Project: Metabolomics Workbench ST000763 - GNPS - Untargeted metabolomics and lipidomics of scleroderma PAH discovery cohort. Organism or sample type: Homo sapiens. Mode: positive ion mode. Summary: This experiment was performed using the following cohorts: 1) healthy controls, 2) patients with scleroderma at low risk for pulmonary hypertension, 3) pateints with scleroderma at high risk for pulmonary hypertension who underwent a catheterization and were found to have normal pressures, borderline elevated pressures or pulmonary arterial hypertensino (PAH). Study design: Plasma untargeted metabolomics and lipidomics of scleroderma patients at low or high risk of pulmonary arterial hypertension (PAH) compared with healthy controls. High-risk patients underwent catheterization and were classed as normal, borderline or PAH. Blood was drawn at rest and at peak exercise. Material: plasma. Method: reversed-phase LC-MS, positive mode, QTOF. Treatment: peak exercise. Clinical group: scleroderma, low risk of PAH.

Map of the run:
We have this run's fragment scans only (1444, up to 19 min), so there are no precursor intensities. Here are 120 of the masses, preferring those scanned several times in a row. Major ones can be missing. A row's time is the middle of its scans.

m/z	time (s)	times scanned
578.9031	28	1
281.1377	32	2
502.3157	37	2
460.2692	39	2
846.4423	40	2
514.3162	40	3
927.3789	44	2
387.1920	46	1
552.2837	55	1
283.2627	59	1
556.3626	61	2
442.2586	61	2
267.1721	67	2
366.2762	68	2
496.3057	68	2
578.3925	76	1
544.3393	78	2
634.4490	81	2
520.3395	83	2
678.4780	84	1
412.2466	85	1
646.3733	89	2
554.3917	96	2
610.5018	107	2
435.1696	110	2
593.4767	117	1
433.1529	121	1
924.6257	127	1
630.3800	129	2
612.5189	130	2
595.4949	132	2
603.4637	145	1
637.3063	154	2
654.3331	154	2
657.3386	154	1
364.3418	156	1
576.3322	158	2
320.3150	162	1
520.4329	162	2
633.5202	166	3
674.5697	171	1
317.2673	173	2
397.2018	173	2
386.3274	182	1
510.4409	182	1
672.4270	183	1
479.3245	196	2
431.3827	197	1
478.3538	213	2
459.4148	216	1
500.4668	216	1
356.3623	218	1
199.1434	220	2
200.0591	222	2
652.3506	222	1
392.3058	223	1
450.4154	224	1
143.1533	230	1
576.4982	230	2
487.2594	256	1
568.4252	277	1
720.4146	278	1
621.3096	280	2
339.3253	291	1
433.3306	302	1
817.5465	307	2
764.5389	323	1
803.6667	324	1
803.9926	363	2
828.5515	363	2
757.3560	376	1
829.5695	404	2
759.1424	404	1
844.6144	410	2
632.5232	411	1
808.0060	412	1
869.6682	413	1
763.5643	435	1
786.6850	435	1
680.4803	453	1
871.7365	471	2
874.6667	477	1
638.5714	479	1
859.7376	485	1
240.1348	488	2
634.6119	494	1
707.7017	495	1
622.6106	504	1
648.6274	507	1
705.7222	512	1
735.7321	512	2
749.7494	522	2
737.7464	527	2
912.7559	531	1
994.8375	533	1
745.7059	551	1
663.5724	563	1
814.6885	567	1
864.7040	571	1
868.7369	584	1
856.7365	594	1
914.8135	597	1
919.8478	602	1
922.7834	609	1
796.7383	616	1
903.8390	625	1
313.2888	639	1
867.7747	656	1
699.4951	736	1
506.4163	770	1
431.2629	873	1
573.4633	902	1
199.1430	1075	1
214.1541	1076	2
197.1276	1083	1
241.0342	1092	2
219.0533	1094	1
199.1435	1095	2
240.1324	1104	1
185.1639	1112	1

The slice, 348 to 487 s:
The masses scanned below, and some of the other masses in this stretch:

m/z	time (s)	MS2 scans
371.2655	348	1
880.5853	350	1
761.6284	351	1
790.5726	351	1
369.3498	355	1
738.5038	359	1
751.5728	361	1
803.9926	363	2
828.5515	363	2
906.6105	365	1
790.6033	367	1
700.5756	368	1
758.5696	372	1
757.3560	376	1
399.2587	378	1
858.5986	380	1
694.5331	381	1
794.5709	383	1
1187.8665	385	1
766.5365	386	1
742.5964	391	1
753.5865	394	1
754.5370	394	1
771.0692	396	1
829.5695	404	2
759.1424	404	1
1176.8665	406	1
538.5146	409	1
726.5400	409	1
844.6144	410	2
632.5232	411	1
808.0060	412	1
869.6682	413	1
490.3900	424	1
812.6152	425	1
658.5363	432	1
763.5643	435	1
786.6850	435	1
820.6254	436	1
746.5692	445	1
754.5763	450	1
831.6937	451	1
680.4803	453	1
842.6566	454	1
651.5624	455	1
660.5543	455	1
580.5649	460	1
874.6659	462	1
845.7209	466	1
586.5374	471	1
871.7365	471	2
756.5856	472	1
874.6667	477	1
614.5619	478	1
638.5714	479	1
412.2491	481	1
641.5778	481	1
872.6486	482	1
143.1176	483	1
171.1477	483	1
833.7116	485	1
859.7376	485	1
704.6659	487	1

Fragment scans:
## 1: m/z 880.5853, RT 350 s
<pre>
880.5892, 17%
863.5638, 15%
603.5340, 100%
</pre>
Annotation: Likely formula C45H83O13P ([M+NH4]+, ion C45H87NO13P+). Estimated probability 0.99.
Peaks: m/z 603.5340 C39H71O4+; m/z 863.5638 C45H84O13P+ (NH3 lost); m/z 880.5892 C45H87NO13P+ precursor

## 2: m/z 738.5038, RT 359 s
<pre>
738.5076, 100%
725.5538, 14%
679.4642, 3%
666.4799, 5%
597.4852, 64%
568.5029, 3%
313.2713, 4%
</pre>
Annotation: PE 36:5, C41H72NO8P, [M+H]+; phosphatidylethanolamine by its class-specific fragments. Only the total of carbons and double bonds is known.

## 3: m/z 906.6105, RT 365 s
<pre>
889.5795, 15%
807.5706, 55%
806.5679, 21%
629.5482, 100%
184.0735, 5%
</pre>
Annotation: The ion is C47H89NO13P+. Estimated probability 0.96.
Peaks: m/z 184.0735 C5H15NO4P+; m/z 629.5482 C41H73O4+; m/z 889.5795 C47H86O13P+ (NH3 lost)

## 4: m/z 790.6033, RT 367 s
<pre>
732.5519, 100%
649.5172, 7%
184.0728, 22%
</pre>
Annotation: Best ion formula, uncertain: C42H85N3O8P+. This ion alone may not settle the call. Estimated probability 0.62.
Peaks: m/z 649.5172 C36H74O7P+; m/z 732.5519 C40H79NO8P+ (C2H6N2 lost)

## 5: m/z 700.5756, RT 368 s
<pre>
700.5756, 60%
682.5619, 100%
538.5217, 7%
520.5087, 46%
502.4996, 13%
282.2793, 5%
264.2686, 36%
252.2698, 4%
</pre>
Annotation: Level 3: C40H77NO8 | [M+H]+ | HexCer 18:1;O2/16:0 or isomer.
Peaks: m/z 252.2698 C17H34N+; m/z 264.2686 C18H34N+; m/z 282.2793 C18H36NO+; m/z 502.4996 C34H64NO+; m/z 520.5087 C34H66NO2+; m/z 682.5619 C40H76NO7+ (H2O lost); m/z 700.5756 C40H78NO8+ precursor

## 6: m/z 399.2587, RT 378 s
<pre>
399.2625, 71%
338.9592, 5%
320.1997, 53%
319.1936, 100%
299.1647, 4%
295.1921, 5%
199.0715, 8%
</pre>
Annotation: Best ion formula, uncertain: C19H35N4O5+. The call may need more than this one scan.

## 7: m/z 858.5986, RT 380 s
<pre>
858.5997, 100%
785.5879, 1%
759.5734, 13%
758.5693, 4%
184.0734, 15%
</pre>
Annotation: Likely formula C50H84NO8P ([M+H]+, ion C50H85NO8P+). Estimated probability 0.90.
Peaks: m/z 184.0734 C5H15NO4P+; m/z 785.5879 C48H82O6P+ (C2H3NO2 lost); m/z 858.5997 C50H85NO8P+ precursor

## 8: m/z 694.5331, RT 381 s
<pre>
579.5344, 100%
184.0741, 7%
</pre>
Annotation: The ion is C37H77NO8P+.

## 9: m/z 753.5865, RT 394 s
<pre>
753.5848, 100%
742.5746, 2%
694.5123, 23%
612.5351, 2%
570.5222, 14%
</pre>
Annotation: [M+Na]+ of SM 36:1;O2, C41H83N2O6P. Estimated probability 0.95.
Peaks: m/z 694.5123 C38H74NNaO6P+ (C3H9N lost); m/z 753.5848 C41H83N2NaO6P+ precursor

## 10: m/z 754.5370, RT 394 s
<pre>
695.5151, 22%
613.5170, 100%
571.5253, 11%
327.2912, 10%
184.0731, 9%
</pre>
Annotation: The ion is C42H77NO8P+. Estimated probability 0.99. Likely class: Glycerophospholipids.
Peaks: m/z 184.0731 C5H15NO4P+; m/z 327.2912 C20H39O3+; m/z 613.5170 C40H69O4+

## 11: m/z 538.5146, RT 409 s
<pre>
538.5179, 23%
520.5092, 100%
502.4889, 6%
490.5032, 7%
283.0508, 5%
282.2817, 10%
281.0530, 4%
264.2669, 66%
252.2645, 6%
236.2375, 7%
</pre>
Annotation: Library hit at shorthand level: Cer 18:1;O2/16:0 | C34H67NO3 | [M+H]+.
Peaks: m/z 520.5092 C34H66NO2+ (H2O lost); m/z 538.5179 C34H68NO3+ precursor

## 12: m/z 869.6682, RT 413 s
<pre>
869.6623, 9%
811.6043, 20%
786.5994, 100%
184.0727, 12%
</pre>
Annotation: Likely formula C49H90NO8P ([M+NH4]+, ion C49H94N2O8P+). A better scan would help confirm this. Estimated probability 0.71.
Peaks: m/z 184.0727 C5H15NO4P+; m/z 786.5994 C44H85NO8P+ (C5H9N lost); m/z 811.6043 C46H86NO8P+•

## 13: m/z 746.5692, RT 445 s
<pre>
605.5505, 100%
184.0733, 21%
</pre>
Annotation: The ion is C41H81NO8P+. Estimated probability 1.00. Likely class: Glycerophospholipids.
Peaks: m/z 184.0733 C5H15NO4P+; m/z 605.5505 C39H73O4+

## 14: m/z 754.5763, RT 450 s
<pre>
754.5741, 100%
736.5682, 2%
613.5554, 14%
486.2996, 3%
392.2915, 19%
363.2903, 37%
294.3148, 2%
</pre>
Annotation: The ion is C43H81NO7P+. Estimated probability 1.00.
Peaks: m/z 294.3148 C20H40N+; m/z 363.2903 C23H39O3+; m/z 392.2915 C20H43NO4P+; m/z 486.2996 C25H45NO6P+; m/z 613.5554 C41H73O3+; m/z 736.5682 C43H79NO6P+ (H2O lost); m/z 754.5741 C43H81NO7P+ precursor

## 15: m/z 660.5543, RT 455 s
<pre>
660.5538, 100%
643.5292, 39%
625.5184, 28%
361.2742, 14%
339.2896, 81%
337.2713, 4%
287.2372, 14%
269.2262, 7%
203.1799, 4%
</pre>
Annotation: Likely formula C41H70O5 ([M+NH4]+, ion C41H74NO5+). Estimated probability 1.00.
Peaks: m/z 203.1799 C15H23+; m/z 269.2262 C20H29+; m/z 287.2372 C20H31O+; m/z 339.2896 C21H39O3+; m/z 361.2742 C23H37O3+; m/z 625.5184 C41H69O4+ (H2O + NH3 lost); m/z 643.5292 C41H71O5+ (NH3 lost); m/z 660.5538 C41H74NO5+ precursor

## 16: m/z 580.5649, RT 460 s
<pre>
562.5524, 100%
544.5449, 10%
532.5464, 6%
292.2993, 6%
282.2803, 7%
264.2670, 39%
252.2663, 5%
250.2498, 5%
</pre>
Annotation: Lipid: Cer 18:1;O2/19:0 (C37H73NO3, [M+H]+). Double-bond positions are not determined.
Peaks: m/z 264.2670 C18H34N+; m/z 282.2803 C18H36NO+; m/z 292.2993 C20H38N+; m/z 532.5464 C36H70NO+ (CH4O2 lost); m/z 544.5449 C37H70NO+ (2 H2O lost); m/z 562.5524 C37H72NO2+ (H2O lost)

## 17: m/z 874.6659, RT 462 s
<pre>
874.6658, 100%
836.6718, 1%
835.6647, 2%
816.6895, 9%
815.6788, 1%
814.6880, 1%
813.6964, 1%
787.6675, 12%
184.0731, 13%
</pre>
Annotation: Level 3: PC O-44:7 | C52H92NO7P | [M+H]+. Sum composition; the individual chains are not resolved.
Peaks: m/z 184.0731 C5H15NO4P+; m/z 874.6658 C52H93NO7P+ precursor

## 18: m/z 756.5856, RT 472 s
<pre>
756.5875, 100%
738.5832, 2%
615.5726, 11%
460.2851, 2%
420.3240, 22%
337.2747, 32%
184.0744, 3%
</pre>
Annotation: The ion is C43H83NO7P+. Estimated probability 1.00. Likely class: Glycerophospholipids.
Peaks: m/z 184.0744 C5H15NO4P+; m/z 337.2747 C21H37O3+; m/z 420.3240 C22H47NO4P+; m/z 460.2851 C23H43NO6P+; m/z 615.5726 C41H75O3+; m/z 738.5832 C43H81NO6P+ (H2O lost); m/z 756.5875 C43H83NO7P+ precursor

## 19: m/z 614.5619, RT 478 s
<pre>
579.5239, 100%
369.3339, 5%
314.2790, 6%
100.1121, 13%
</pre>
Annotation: Best ion formula, uncertain: C37H74NO5+. What was isolated is the M+2 isotope of that ion. Estimated probability 0.71.

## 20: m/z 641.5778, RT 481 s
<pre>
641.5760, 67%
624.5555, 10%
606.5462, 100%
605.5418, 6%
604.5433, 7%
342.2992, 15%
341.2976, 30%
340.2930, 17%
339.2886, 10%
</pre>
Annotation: Mass differences fit NH3 to 624.5555. Candidate ion formulas, none certain: C38H77N2O5+, score 0.19. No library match.

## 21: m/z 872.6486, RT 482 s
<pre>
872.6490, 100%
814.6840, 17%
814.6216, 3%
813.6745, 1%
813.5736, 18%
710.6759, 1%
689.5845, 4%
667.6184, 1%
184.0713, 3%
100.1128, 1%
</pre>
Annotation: [M+Na]+ of PC O-42:5, C50H92NO7P. Estimated probability 0.94.
Peaks: m/z 100.1128 C6H14N+; m/z 813.5736 C47H83NaO7P+ (C3H9N lost); m/z 872.6490 C50H92NNaO7P+ precursor

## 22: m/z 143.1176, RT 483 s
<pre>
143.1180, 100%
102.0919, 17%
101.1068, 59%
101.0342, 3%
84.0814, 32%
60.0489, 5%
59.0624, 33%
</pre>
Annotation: Likely formula C7H14N2O ([M+H]+, ion C7H15N2O+). Estimated probability 0.83.
Peaks: m/z 84.0814 C5H10N+ (C2H5NO lost); m/z 101.1068 C5H13N2+ (C2H2O lost); m/z 102.0919 C5H12NO+ (C2H3N lost); m/z 143.1180 C7H15N2O+ precursor

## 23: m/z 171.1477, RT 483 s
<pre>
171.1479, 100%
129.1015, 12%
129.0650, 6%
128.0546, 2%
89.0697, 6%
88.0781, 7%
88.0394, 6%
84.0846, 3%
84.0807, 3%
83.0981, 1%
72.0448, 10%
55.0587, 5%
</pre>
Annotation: Best ion formula, uncertain: C9H19N2O+. The call may need more than this one scan.

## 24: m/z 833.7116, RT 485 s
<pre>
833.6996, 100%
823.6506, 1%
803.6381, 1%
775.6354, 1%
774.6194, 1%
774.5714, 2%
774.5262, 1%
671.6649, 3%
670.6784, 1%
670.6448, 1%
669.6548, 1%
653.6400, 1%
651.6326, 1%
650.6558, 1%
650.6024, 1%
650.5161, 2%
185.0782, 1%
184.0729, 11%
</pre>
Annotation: Likely formula C47H97N2O7P ([M+H]+, ion C47H98N2O7P+). A better scan would help confirm this. Estimated probability 0.82.
Peaks: m/z 184.0729 C5H15NO4P+; m/z 650.5161 C35H73NO7P+; m/z 775.6354 C43H88N2O7P+ (C4H10 lost)

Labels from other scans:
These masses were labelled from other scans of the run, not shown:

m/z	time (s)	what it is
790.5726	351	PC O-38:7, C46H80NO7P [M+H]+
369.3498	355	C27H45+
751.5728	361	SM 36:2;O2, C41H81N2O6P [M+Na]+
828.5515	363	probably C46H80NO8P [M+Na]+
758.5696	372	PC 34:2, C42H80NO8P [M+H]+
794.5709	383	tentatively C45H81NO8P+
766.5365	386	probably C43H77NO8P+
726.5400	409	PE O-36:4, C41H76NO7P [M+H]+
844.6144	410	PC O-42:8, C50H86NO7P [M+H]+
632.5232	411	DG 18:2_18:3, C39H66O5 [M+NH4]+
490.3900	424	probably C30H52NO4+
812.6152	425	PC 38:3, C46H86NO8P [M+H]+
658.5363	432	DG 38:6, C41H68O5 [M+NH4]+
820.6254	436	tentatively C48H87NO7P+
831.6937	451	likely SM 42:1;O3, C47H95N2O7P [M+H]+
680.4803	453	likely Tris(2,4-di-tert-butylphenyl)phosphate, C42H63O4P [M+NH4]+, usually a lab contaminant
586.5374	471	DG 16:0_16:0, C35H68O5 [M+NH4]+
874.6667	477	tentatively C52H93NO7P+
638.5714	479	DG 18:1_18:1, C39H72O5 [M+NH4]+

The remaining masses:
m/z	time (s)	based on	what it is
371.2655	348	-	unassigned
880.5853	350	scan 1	probably C45H83O13P [M+NH4]+
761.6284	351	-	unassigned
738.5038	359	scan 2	PE 36:5, C41H72NO8P [M+H]+
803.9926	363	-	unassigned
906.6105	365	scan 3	C47H89NO13P+
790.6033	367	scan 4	tentatively C42H85N3O8P+
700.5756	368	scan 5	tentatively HexCer 18:1;O2/16:0 or an isomer, C40H77NO8 [M+H]+
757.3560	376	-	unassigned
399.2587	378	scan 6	tentatively C19H35N4O5+
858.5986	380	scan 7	probably C50H84NO8P [M+H]+
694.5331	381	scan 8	probably C37H77NO8P+
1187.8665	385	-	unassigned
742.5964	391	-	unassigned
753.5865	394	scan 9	SM 36:1;O2, C41H83N2O6P [M+Na]+
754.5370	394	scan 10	C42H77NO8P+
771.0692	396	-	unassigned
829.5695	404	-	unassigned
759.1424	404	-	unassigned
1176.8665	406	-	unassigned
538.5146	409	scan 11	putatively Cer 18:1;O2/16:0, C34H67NO3 [M+H]+
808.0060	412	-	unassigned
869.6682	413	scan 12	probably C49H90NO8P [M+NH4]+
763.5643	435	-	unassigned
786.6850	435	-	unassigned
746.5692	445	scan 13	C41H81NO8P+
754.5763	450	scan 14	C43H81NO7P+
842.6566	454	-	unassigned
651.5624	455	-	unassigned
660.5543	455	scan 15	probably C41H70O5 [M+NH4]+
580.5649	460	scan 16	Cer 18:1;O2/19:0, C37H73NO3 [M+H]+
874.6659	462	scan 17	PC O-44:7, C52H92NO7P [M+H]+
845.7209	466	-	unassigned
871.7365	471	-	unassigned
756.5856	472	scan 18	C43H83NO7P+
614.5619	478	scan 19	perhaps an isotope peak of C37H74NO5+
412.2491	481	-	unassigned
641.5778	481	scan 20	unassigned
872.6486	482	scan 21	PC O-42:5, C50H92NO7P [M+Na]+
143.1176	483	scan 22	probably C7H14N2O [M+H]+
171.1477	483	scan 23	tentatively C9H19N2O+
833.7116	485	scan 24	probably C47H97N2O7P [M+H]+
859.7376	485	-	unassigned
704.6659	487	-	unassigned